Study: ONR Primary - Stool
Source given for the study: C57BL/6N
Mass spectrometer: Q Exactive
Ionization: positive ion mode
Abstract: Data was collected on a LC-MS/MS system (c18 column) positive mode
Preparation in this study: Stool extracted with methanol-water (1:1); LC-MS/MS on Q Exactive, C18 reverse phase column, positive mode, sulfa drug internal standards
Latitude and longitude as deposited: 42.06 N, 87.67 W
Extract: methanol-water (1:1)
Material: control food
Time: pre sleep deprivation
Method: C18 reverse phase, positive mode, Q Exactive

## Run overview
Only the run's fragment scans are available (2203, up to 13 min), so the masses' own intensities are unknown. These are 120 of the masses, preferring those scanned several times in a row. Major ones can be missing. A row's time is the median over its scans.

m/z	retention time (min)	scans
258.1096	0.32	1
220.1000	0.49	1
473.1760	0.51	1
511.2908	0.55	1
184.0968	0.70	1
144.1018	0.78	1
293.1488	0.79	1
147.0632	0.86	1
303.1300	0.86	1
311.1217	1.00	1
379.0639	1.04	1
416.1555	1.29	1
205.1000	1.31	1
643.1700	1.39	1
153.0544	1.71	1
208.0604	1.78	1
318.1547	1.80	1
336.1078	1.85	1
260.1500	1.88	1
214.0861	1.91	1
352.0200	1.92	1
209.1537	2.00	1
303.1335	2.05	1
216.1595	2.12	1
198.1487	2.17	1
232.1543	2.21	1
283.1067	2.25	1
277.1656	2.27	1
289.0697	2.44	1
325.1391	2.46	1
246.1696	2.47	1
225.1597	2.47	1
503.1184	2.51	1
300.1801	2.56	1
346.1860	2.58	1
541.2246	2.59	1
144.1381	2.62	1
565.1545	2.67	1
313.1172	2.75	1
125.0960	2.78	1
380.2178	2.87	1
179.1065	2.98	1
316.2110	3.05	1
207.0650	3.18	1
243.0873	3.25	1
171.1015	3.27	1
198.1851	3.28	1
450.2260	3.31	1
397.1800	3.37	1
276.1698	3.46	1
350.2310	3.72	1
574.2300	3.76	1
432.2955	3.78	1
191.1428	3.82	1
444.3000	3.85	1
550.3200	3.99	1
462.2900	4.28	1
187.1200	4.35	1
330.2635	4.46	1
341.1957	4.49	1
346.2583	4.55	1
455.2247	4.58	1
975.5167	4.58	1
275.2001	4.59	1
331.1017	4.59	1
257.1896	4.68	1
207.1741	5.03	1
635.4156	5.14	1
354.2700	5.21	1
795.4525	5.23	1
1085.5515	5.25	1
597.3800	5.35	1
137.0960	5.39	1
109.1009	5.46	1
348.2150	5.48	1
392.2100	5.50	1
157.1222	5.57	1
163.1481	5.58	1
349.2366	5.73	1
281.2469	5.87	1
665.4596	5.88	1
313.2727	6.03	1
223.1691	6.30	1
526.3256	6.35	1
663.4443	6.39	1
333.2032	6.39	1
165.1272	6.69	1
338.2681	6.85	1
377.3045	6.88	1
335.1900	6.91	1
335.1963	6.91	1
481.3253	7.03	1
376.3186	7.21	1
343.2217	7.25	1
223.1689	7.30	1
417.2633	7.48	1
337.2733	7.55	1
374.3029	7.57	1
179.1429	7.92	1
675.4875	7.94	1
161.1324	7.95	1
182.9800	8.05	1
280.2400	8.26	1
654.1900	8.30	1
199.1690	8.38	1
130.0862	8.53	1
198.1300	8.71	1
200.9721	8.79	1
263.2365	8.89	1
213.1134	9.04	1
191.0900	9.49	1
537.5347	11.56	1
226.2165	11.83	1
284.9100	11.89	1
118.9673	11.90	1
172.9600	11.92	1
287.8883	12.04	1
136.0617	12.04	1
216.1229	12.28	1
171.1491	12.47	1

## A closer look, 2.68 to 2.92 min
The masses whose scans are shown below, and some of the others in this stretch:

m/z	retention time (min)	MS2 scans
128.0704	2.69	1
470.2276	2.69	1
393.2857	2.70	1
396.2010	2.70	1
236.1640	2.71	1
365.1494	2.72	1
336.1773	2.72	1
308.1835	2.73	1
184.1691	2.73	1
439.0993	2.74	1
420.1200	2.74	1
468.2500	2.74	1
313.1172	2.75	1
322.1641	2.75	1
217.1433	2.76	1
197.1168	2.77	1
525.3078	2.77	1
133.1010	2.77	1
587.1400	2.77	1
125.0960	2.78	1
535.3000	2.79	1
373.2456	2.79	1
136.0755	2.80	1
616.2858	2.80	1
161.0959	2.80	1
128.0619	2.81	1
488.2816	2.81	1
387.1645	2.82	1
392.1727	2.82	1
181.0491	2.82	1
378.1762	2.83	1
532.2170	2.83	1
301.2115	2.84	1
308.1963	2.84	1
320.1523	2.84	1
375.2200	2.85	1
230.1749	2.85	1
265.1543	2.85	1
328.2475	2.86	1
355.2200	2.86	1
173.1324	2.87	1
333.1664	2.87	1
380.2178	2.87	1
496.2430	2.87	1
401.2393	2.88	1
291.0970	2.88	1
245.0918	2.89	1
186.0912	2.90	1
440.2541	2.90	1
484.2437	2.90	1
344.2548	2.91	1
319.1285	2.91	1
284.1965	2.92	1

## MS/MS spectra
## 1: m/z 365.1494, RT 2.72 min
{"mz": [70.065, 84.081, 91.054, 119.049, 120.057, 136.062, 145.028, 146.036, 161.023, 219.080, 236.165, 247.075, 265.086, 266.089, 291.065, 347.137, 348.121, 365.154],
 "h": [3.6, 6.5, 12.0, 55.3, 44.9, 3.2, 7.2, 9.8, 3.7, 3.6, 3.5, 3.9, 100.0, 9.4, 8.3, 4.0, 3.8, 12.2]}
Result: Best formula C21H20N2O4 as [M+H]+; not identified further.
Peaks:
  84.081: C5H10N+
  91.054: C7H7+
  119.049: C8H7O+
  120.057: C8H8O+•
  145.028: C9H5O2+
  265.086: C17H13O3+
  291.065: C18H11O4+ (C3H10N2 lost)

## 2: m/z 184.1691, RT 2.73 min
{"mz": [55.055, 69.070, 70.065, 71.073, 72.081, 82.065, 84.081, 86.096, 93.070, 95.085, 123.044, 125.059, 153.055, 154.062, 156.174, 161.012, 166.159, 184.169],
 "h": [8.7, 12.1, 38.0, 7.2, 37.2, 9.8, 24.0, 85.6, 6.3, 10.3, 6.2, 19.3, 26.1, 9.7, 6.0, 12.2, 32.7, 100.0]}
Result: Ion formula C11H22NO+; adduct and structure open.
Peaks:
  55.055: C4H7+
  69.070: C5H9+
  70.065: C4H8N+
  72.081: C4H10N+
  82.065: C5H8N+
  84.081: C5H10N+
  86.096: C5H12N+ (C6H10O lost)
  93.070: C7H9+
  95.085: C7H11+ (C4H11NO lost)
  156.174: C10H22N+ (CO lost)
  166.159: C11H20N+ (H2O lost)
  184.169: C11H22NO+ precursor

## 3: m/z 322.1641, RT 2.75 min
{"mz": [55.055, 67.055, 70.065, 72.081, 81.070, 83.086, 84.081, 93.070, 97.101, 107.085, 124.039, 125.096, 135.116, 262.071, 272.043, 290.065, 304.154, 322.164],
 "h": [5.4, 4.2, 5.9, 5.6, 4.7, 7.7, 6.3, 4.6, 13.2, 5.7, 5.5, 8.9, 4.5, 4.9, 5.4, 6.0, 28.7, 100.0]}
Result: Ion formula C17H24NO5+; adduct and structure open.
Peaks:
  55.055: C4H7+
  67.055: C5H7+
  70.065: C4H8N+
  72.081: C4H10N+
  81.070: C6H9+
  83.086: C6H11+
  84.081: C5H10N+
  93.070: C7H9+
  97.101: C7H13+
  107.085: C8H11+
  124.039: C6H6NO2+
  125.096: C8H13O+
  135.116: C10H15+
  304.154: C17H22NO4+ (H2O lost)
  322.164: C17H24NO5+ precursor

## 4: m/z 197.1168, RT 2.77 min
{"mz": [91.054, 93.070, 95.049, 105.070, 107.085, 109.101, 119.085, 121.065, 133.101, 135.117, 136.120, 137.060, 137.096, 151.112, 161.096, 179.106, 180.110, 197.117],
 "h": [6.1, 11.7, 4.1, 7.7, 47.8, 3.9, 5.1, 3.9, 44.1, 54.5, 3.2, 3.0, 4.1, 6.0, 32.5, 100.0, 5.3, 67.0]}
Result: Loliolide, C11H16O3, [M+H]+, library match (level 2). SMILES CC1(C)CC(O)CC2(C)OC(=O)C=C12. Class: Benzofurans.
Peaks:
  91.054: C7H7+
  93.070: C7H9+
  95.049: C6H7O+
  105.070: C8H9+ (C3H8O3 lost)
  107.085: C8H11+ (C3H6O3 lost)
  109.101: C8H13+ (C3H4O3 lost)
  119.085: C9H11+ (C2H6O3 lost)
  121.065: C8H9O+ (C3H8O2 lost)
  133.101: C10H13+ (CH2O2 + H2O lost)
  135.117: C10H15+ (CH2O3 lost)
  137.060: C8H9O2+ (C3H8O lost)
  137.096: C9H13O+ (C2H4O2 lost)
  151.112: C10H15O+ (CH2O2 lost)
  161.096: C11H13O+ (2 H2O lost)
  179.106: C11H15O2+ (H2O lost)
  197.117: C11H17O3+ precursor

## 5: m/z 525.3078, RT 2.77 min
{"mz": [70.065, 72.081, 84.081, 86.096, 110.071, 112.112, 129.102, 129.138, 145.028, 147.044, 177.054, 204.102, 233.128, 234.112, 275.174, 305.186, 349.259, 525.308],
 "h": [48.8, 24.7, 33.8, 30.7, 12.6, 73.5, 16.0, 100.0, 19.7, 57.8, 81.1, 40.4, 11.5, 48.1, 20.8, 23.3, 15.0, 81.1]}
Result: C29H41N4O5+; most likely C29H40N4O5 as [M+H]+. No structure assigned.
Chance of each structure for C29H40N4O5 [M+H]+:
  COc1cc(C=CC(=O)N(CCCNCCCCNCCCN)C(=O)C=Cc2ccc(O)cc2)ccc1O 24%
  COc1cc(C=CC(=O)N2CCCCNCCCNC(c3ccc(O)cc3)CC(=O)NCCC2)ccc1O (in silico) 3%
  not listed 73%
Peaks:
  70.065: C4H8N+
  72.081: C4H10N+
  84.081: C5H10N+
  86.096: C5H12N+
  110.071: C5H8N3+
  112.112: C7H14N+
  129.102: C6H13N2O+
  129.138: C7H17N2+
  145.028: C9H5O2+
  147.044: C9H7O2+
  177.054: C10H9O3+
  204.102: C12H14NO2+
  233.128: C13H17N2O2+
  234.112: C13H16NO3+
  305.186: C17H25N2O3+
  349.259: C19H33N4O2+
  525.308: C29H41N4O5+ precursor

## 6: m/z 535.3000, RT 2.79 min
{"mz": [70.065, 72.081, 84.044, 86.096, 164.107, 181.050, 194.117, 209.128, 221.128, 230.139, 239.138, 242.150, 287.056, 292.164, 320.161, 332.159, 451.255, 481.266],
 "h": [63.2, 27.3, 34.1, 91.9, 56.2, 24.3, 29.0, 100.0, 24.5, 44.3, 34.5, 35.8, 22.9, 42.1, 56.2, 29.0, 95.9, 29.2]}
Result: Low-mass fragments fit 164.107 C10H14NO+, 86.096 C5H12N+, 84.044 C4H6NO+, 72.081 C4H10N+, 70.065 C4H8N+.

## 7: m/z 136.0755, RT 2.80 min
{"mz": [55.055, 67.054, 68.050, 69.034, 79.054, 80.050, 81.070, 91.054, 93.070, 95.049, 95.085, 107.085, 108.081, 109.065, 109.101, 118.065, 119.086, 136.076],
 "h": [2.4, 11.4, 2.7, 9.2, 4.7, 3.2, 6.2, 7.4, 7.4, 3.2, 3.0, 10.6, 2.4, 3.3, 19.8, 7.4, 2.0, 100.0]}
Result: Ion formula C8H10NO+; adduct and structure open.
Peaks:
  55.055: C4H7+ (C4H3NO lost)
  67.054: C5H7+ (C3H3NO lost)
  68.050: C4H6N+ (C4H4O lost)
  69.034: C4H5O+ (C4H5N lost)
  79.054: C6H7+ (C2H3NO lost)
  80.050: C5H6N+ (C3H4O lost)
  81.070: C6H9+ (C2HNO lost)
  91.054: C7H7+ (CH3NO lost)
  93.070: C7H9+ (HNCO lost)
  95.049: C6H7O+ (C2H3N lost)
  108.081: C7H10N+ (CO lost)
  109.065: C7H9O+ (HCN lost)
  118.065: C8H8N+ (H2O lost)
  136.076: C8H10NO+ precursor

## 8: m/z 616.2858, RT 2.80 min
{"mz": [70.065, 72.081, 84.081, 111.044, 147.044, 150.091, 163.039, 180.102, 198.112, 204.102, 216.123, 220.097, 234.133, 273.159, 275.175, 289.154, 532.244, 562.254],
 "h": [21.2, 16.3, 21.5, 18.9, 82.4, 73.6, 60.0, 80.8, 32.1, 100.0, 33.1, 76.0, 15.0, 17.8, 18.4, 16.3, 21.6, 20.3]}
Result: C31H42N3O10+; most likely C31H41N3O10 as [M+H]+. No structure assigned.
Chance of each structure for C31H41N3O10 [M+H]+:
  O=C(C=Cc1ccc(O)cc1)NCCCN(CCCCNCC(=O)C(O)C(O)C(O)CO)C(=O)C=Cc1ccc(O)c(O)c1 (in silico) 12%
  not listed 88%
Peaks:
  70.065: C4H8N+
  72.081: C4H10N+
  84.081: C5H10N+
  111.044: C6H7O2+
  147.044: C9H7O2+
  150.091: C9H12NO+
  163.039: C9H7O3+
  180.102: C10H14NO2+
  198.112: C10H16NO3+
  204.102: C12H14NO2+
  216.123: C10H18NO4+
  220.097: C12H14NO3+
  234.133: C10H20NO5+
  273.159: C16H21N2O2+
  275.175: C16H23N2O2+
  289.154: C16H21N2O3+
  532.244: C30H34N3O6+
  562.254: C31H36N3O7+ (3 H2O lost)

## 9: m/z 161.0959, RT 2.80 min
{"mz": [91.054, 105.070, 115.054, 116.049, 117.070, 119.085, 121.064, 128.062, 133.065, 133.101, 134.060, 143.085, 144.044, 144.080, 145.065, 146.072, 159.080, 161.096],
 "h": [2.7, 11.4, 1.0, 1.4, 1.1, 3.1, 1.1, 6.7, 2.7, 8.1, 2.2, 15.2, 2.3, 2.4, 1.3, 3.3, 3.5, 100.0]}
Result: Comes out with scan 4, and together they fit one molecule, C11H16O3, as [M+H]+ there and [M+H-2H2O]+ here. That would make the ion C11H13O+.
Peaks:
  91.054: C7H7+ (C4H6O lost)
  105.070: C8H9+ (C3H4O lost)
  115.054: C9H7+ (C2H6O lost)
  117.070: C9H9+ (C2H4O lost)
  119.085: C9H11+ (C2H2O lost)
  121.064: C8H9O+ (C3H4 lost)
  128.062: C10H8+•
  133.065: C9H9O+ (C2H4 lost)
  133.101: C10H13+ (CO lost)
  143.085: C11H11+ (H2O lost)
  145.065: C10H9O+ (CH4 lost)
  146.072: C10H10O+•
  161.096: C11H13O+ precursor

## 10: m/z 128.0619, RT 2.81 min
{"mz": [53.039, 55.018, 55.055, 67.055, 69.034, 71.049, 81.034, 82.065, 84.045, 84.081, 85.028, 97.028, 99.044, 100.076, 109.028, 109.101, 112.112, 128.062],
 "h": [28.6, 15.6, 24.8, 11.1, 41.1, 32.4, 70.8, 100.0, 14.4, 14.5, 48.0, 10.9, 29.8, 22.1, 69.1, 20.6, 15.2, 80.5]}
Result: Low-mass fragments fit 67.055 C5H7+, 53.039 C4H5+.

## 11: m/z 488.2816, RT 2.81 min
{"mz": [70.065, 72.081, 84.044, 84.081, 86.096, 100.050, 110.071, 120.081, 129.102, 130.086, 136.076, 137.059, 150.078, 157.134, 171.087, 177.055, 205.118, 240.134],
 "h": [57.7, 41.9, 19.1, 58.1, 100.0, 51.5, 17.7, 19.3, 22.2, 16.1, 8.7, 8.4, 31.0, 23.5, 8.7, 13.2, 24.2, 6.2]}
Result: Low-mass fragments fit 171.087 C6H11N4O2+, 157.134 C8H17N2O+, 136.076 C8H10NO+, 130.086 C6H12NO2+, 129.102 C6H13N2O+, 120.081 C8H10N+, 110.071 C5H8N3+, 100.050 C3H6N3O+, 86.096 C5H12N+, 84.081 C5H10N+, 84.044 C4H6NO+, 72.081 C4H10N+, 70.065 C4H8N+.

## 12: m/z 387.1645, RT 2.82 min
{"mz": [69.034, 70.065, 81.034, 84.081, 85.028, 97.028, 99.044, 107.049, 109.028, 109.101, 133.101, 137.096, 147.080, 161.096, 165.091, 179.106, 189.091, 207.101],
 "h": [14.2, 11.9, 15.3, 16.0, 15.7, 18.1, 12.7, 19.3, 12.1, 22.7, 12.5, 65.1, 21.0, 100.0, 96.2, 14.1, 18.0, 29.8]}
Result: Losses from the precursor: C6H12O6 to 207.101. Low-mass fragments fit 137.096 C9H13O+, 133.101 C10H13+, 109.101 C8H13+, 109.028 C6H5O2+, 107.049 C7H7O+, 99.044 C5H7O2+, 97.028 C5H5O2+, 85.028 C4H5O2+, 84.081 C5H10N+, 81.034 C5H5O+, 70.065 C4H8N+, 69.034 C4H5O+. Ranked ion formulas (unconfirmed): C19H23N4O5+, score 0.15.

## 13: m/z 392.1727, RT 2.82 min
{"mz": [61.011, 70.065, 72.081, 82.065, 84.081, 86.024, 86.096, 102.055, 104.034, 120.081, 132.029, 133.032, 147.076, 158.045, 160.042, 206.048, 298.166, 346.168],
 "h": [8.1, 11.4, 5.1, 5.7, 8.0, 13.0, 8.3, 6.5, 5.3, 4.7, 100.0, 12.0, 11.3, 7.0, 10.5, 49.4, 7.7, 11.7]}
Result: Best ion formula, uncertain: C17H30NO7S+.
Peaks:
  61.011: C2H5S+
  70.065: C4H8N+
  72.081: C4H10N+
  82.065: C5H8N+
  84.081: C5H10N+
  86.024: C3H4NO2+
  86.096: C5H12N+
  102.055: C4H8NO2+
  104.034: C3H6NO3+
  120.081: C8H10N+
  132.029: C4H6NO4+
  158.045: C6H8NO4+
  160.042: C6H10NO2S+
  206.048: C7H12NO4S+
  298.166: C15H24NO5+ (C2H6O2S lost)
  346.168: C16H28NO5S+ (CH2O2 lost)

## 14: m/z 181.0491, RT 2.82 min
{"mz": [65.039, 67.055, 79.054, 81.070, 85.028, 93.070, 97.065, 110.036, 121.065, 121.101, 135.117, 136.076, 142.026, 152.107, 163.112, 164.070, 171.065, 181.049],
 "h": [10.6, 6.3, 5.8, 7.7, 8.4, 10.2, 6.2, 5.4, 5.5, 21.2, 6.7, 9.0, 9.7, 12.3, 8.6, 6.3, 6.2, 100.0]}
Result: Low-mass fragments fit 121.065 C8H9O+, 93.070 C7H9+, 85.028 C4H5O2+, 81.070 C6H9+, 79.054 C6H7+, 67.055 C5H7+, 65.039 C5H5+.

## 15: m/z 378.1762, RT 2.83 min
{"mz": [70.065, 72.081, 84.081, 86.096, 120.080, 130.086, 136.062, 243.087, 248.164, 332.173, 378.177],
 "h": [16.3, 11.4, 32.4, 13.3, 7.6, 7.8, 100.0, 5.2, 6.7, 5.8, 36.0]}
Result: Best ion formula, uncertain: C17H24N5O5+.
Chance of each structure for C17H23N5O5 [M+H]+:
  O=C(Nc1ncnc2c1ncn2C1OC(CO)C(O)C1O)C1CCCCC1 (in silico) 12%
  not listed 88%
Peaks:
  70.065: C4H8N+
  72.081: C4H10N+
  84.081: C5H10N+
  86.096: C5H12N+
  120.080: C8H10N+
  130.086: C6H12NO2+
  136.062: C5H6N5+
  243.087: C12H11N4O2+
  248.164: C15H22NO2+
  378.177: C17H24N5O5+ precursor

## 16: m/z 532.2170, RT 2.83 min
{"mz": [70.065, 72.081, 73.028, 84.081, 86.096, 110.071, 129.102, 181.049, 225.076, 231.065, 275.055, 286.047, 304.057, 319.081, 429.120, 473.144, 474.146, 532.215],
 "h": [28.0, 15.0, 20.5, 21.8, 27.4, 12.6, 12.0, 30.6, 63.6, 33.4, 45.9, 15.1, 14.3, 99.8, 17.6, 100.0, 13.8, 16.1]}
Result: Best ion formula, uncertain: C27H34NO10+.
Peaks:
  70.065: C4H8N+
  72.081: C4H10N+
  73.028: C3H5O2+
  84.081: C5H10N+
  86.096: C5H12N+
  181.049: C9H9O4+
  225.076: C11H13O5+
  231.065: C13H11O4+
  275.055: C14H11O6+
  286.047: C15H10O6+•
  304.057: C15H12O7+•
  319.081: C16H15O7+
  473.144: C24H25O10+ (C3H9N lost)
  532.215: C27H34NO10+ precursor

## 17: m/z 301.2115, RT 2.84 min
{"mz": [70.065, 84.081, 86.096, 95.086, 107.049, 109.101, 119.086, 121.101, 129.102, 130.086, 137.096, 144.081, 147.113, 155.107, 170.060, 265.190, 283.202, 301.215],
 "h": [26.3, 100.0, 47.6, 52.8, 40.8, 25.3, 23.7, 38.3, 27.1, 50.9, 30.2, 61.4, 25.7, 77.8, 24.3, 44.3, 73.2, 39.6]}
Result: Best ion formula, uncertain: C15H29N2O4+.
Chance of each structure for C15H28N2O4 [M+H]+:
  6-amino-2-(8-oxononanoylamino)hexanoic acid, CC(=O)CCCCCCC(=O)NC(CCCCN)C(=O)O 8%
  6-amino-2-(9-oxononanoylamino)hexanoic acid, NCCCCC(NC(=O)CCCCCCCC=O)C(=O)O 5%
  not listed 87%
Peaks:
  70.065: C4H8N+
  84.081: C5H10N+
  86.096: C5H12N+
  95.086: C7H11+
  107.049: C7H7O+
  109.101: C8H13+
  119.086: C9H11+
  121.101: C9H13+
  129.102: C6H13N2O+
  130.086: C6H12NO2+
  137.096: C9H13O+
  144.081: C10H10N+
  147.113: C6H15N2O2+
  155.107: C9H15O2+
  265.190: C15H25N2O2+ (2 H2O lost)
  283.202: C15H27N2O3+ (H2O lost)
  301.215: C15H29N2O4+ precursor

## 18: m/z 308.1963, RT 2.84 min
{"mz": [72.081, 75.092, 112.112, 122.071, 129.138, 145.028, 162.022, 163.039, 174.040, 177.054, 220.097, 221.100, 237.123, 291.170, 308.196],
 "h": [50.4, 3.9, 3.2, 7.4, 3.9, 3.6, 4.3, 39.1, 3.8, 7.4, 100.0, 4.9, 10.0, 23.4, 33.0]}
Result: Ion formula C16H26N3O3+; adduct and structure open.
Peaks:
  72.081: C4H10N+
  122.071: C6H8N3+
  163.039: C9H7O3+
  177.054: C10H9O3+
  220.097: C12H14NO3+ (C4H12N2 lost)
  237.123: C12H17N2O3+ (C4H9N lost)
  291.170: C16H23N2O3+ (NH3 lost)
  308.196: C16H26N3O3+ precursor

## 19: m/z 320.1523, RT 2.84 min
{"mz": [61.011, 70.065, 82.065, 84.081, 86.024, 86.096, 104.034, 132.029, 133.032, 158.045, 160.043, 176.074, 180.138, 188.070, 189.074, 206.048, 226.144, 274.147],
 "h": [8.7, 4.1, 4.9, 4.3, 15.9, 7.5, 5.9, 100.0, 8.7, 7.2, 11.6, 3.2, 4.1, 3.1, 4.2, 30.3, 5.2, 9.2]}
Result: C14H26NO5S+; most likely C14H25NO5S as [M+H]+. No structure assigned. Class: Carboxylic acids and derivatives.
Chance of each structure for C14H25NO5S [M+H]+:
  CCCCCC(=O)CC(NC(CCSC)C(=O)O)C(=O)O (in silico) 17%
  not listed 83%
Peaks:
  61.011: C2H5S+
  70.065: C4H8N+
  82.065: C5H8N+
  84.081: C5H10N+
  86.024: C3H4NO2+
  86.096: C5H12N+
  104.034: C3H6NO3+
  132.029: C4H6NO4+
  158.045: C6H8NO4+
  160.043: C6H10NO2S+
  180.138: C11H18NO+
  189.074: C12H13S+
  206.048: C7H12NO4S+
  226.144: C12H20NO3+ (C2H6O2S lost)
  274.147: C13H24NO3S+ (CH2O2 lost)

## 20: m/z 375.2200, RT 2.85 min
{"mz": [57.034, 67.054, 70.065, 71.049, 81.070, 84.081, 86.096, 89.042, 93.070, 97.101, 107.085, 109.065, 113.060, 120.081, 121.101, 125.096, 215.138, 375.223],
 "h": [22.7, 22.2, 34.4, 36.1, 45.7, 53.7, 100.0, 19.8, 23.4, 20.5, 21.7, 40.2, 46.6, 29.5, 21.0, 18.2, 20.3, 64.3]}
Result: Low-mass fragments fit 125.096 C8H13O+, 121.101 C9H13+, 120.081 C8H10N+, 113.060 C6H9O2+, 109.065 C7H9O+, 107.085 C8H11+, 97.101 C7H13+, 93.070 C7H9+, 86.096 C5H12N+, 84.081 C5H10N+, 81.070 C6H9+, 71.049 C4H7O+, 70.065 C4H8N+, 67.054 C5H7+, 57.034 C3H5O+.

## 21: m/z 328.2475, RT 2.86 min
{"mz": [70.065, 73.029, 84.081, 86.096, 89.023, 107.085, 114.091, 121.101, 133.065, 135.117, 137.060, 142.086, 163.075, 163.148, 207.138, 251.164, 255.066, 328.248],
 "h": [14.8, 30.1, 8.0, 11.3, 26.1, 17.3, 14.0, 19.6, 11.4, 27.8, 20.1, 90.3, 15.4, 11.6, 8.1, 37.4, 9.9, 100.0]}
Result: Best ion formula, uncertain: C18H34NO4+.
Peaks:
  70.065: C4H8N+
  73.029: C3H5O2+
  84.081: C5H10N+
  86.096: C5H12N+
  89.023: C3H5O3+
  107.085: C8H11+
  114.091: C6H12NO+
  121.101: C9H13+
  133.065: C9H9O+
  135.117: C10H15+
  137.060: C8H9O2+
  142.086: C7H12NO2+
  163.075: C10H11O2+
  163.148: C12H19+
  251.164: C15H23O3+
  328.248: C18H34NO4+ precursor

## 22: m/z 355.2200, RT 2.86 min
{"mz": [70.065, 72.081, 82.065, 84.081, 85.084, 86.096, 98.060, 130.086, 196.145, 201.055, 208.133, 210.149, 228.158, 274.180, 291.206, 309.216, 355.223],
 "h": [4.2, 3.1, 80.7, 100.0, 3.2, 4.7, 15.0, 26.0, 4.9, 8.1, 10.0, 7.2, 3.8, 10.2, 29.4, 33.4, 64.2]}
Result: Low-mass fragments fit 130.086 C6H12NO2+, 98.060 C5H8NO+, 84.081 C5H10N+, 82.065 C5H8N+.

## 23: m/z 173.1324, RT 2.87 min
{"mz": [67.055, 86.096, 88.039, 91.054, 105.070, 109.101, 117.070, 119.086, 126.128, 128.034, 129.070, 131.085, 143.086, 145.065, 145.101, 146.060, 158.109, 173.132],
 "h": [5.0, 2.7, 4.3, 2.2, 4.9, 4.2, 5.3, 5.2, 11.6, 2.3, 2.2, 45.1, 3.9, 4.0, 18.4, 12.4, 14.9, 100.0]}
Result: Best ion formula, uncertain: C13H17+.
Peaks:
  67.055: C5H7+
  91.054: C7H7+ (C6H10 lost)
  105.070: C8H9+ (C5H8 lost)
  109.101: C8H13+ (C5H4 lost)
  117.070: C9H9+ (C4H8 lost)
  119.086: C9H11+ (C4H6 lost)
  129.070: C10H9+ (C3H8 lost)
  131.085: C10H11+ (C3H6 lost)
  143.086: C11H11+ (C2H6 lost)
  145.101: C11H13+ (C2H4 lost)
  158.109: C12H14+•
  173.132: C13H17+ precursor

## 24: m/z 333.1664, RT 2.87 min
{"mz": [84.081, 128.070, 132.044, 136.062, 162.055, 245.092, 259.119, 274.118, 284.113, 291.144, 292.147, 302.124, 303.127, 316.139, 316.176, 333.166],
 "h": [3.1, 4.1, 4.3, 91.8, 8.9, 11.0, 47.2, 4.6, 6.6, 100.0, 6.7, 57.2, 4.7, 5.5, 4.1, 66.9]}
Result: Best ion formula, uncertain: C15H21N6O3+. A better scan would help confirm this.
Peaks:
  128.070: C6H10NO2+
  132.044: C8H6NO+
  136.062: C5H6N5+
  162.055: C9H8NO2+
  245.092: C13H13N2O3+ (C2H8N4 lost)
  259.119: C13H15N4O2+ (C2H6N2O lost)
  274.118: C14H16N3O3+ (CH5N3 lost)
  284.113: C14H14N5O2+
  291.144: C14H19N4O3+ (CH2N2 lost)
  302.124: C14H16N5O3+ (CH5N lost)
  316.139: C15H18N5O3+ (NH3 lost)
  333.166: C15H21N6O3+ precursor

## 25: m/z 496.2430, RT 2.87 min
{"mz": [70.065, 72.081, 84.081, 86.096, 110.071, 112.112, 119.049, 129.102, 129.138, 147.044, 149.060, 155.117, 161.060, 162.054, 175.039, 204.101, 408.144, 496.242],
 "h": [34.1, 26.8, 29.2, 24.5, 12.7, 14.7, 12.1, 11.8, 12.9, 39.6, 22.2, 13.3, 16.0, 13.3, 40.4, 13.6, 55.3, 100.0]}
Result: Best ion formula, uncertain: C27H34N3O6+.
Peaks:
  70.065: C4H8N+
  72.081: C4H10N+
  84.081: C5H10N+
  86.096: C5H12N+
  110.071: C5H8N3+
  112.112: C7H14N+
  119.049: C8H7O+
  129.102: C6H13N2O+
  129.138: C7H17N2+
  147.044: C9H7O2+
  149.060: C9H9O2+
  155.117: C8H15N2O+
  161.060: C10H9O2+
  162.054: C9H8NO2+
  175.039: C10H7O3+
  204.101: C12H14NO2+
  408.144: C23H22NO6+ (C4H12N2 lost)
  496.242: C27H34N3O6+ precursor

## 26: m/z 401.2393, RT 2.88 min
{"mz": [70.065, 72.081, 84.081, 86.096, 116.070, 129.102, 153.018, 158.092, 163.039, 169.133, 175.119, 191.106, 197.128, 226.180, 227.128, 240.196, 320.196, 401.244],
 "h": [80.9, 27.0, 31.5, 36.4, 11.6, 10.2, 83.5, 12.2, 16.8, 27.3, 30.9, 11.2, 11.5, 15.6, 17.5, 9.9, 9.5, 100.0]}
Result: Low-mass fragments fit 169.133 C9H17N2O+, 158.092 C6H12N3O2+, 129.102 C6H13N2O+, 116.070 C5H10NO2+, 86.096 C5H12N+, 84.081 C5H10N+, 72.081 C4H10N+, 70.065 C4H8N+.

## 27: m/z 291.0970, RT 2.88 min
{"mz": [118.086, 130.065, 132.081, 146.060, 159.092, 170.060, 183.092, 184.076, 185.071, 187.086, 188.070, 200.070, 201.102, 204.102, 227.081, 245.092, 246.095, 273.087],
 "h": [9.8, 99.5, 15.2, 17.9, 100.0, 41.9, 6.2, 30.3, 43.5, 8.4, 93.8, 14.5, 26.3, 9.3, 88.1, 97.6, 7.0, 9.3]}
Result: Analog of 3-hydroxypropionyl tryptophan (O=C(CCO)NC(Cc1c[nH]c2ccccc12)C(=O)O); mass difference +13.9793, +O -H2. Formula C14H14N2O5, [M+H]+. The scaffold is a hypothesis.
Peaks:
  130.065: C9H8N+
  132.081: C9H10N+
  146.060: C9H8NO+
  159.092: C10H11N2+
  170.060: C11H8NO+
  184.076: C12H10NO+
  187.086: C11H11N2O+
  188.070: C11H10NO2+
  227.081: C13H11N2O2+ (CH2O2 + H2O lost)
  245.092: C13H13N2O3+ (CH2O2 lost)
  273.087: C14H13N2O4+ (H2O lost)

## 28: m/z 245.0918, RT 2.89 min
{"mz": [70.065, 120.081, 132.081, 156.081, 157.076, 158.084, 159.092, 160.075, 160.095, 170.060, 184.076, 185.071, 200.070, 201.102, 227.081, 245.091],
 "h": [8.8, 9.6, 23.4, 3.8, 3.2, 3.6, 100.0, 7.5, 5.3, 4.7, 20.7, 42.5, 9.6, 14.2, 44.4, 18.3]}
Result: Ion formula C13H13N2O3+; adduct and structure open.
Peaks:
  70.065: C4H8N+
  120.081: C8H10N+
  132.081: C9H10N+
  159.092: C10H11N2+ (C3H2O3 lost)
  160.075: C10H10NO+ (C3H3NO2 lost)
  170.060: C11H8NO+ (C2H5NO2 lost)
  184.076: C12H10NO+ (CH3NO2 lost)
  185.071: C11H9N2O+ (C2H4O2 lost)
  200.070: C12H10NO2+ (CH3NO lost)
  201.102: C12H13N2O+ (CO2 lost)
  227.081: C13H11N2O2+ (H2O lost)
  245.091: C13H13N2O3+ precursor

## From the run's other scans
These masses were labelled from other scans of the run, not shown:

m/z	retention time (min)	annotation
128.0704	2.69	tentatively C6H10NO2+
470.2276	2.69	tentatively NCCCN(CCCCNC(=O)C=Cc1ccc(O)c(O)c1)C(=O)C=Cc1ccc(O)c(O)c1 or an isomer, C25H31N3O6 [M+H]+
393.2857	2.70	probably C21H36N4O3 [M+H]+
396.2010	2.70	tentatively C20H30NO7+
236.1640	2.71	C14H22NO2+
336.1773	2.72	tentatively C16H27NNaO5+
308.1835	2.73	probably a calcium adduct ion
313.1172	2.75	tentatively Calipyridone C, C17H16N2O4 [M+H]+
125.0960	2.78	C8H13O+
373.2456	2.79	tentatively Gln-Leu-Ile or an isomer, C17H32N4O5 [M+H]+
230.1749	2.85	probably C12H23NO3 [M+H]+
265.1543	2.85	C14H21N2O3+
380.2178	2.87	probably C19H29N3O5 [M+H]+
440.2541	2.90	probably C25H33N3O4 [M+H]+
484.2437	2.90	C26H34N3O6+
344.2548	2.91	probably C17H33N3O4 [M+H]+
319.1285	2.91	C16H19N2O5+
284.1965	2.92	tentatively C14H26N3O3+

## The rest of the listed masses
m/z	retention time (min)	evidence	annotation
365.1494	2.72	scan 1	probably C21H20N2O4 [M+H]+
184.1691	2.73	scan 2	C11H22NO+
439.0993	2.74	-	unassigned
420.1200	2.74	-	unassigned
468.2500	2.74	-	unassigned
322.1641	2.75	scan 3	C17H24NO5+
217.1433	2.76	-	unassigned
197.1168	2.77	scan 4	putatively Loliolide, C11H16O3 [M+H]+
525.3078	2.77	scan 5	probably C29H40N4O5 [M+H]+
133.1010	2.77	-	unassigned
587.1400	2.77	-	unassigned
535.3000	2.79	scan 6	unassigned
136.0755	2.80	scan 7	C8H10NO+
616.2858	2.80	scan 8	probably C31H41N3O10 [M+H]+
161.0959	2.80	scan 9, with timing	probably [M+H-2H2O]+ of the molecule that gives 197.1168 (putatively Loliolide)
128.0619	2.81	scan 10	unassigned
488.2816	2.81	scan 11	unassigned
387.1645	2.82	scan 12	unassigned
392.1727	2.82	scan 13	tentatively C17H30NO7S+
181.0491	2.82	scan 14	unassigned
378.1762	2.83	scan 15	tentatively C17H24N5O5+
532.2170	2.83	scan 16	tentatively C27H34NO10+
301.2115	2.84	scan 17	tentatively C15H29N2O4+
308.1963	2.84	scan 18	C16H26N3O3+
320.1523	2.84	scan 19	probably C14H25NO5S [M+H]+
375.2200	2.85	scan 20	unassigned
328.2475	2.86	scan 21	tentatively C18H34NO4+
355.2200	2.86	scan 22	unassigned
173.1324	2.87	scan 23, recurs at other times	tentatively C13H17+ (perhaps background, or a peak's tail)
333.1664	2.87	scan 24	tentatively C15H21N6O3+
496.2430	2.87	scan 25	tentatively C27H34N3O6+
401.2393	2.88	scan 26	unassigned
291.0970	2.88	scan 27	probably C14H14N2O5 [M+H]+
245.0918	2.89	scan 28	C13H13N2O3+
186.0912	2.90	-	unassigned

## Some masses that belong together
- At 2.77 min, 2 masses probably come from one molecule, putatively Loliolide (C11H16O3): 197.1168 [M+H]+ and 161.0959 [M+H-2H2O]+.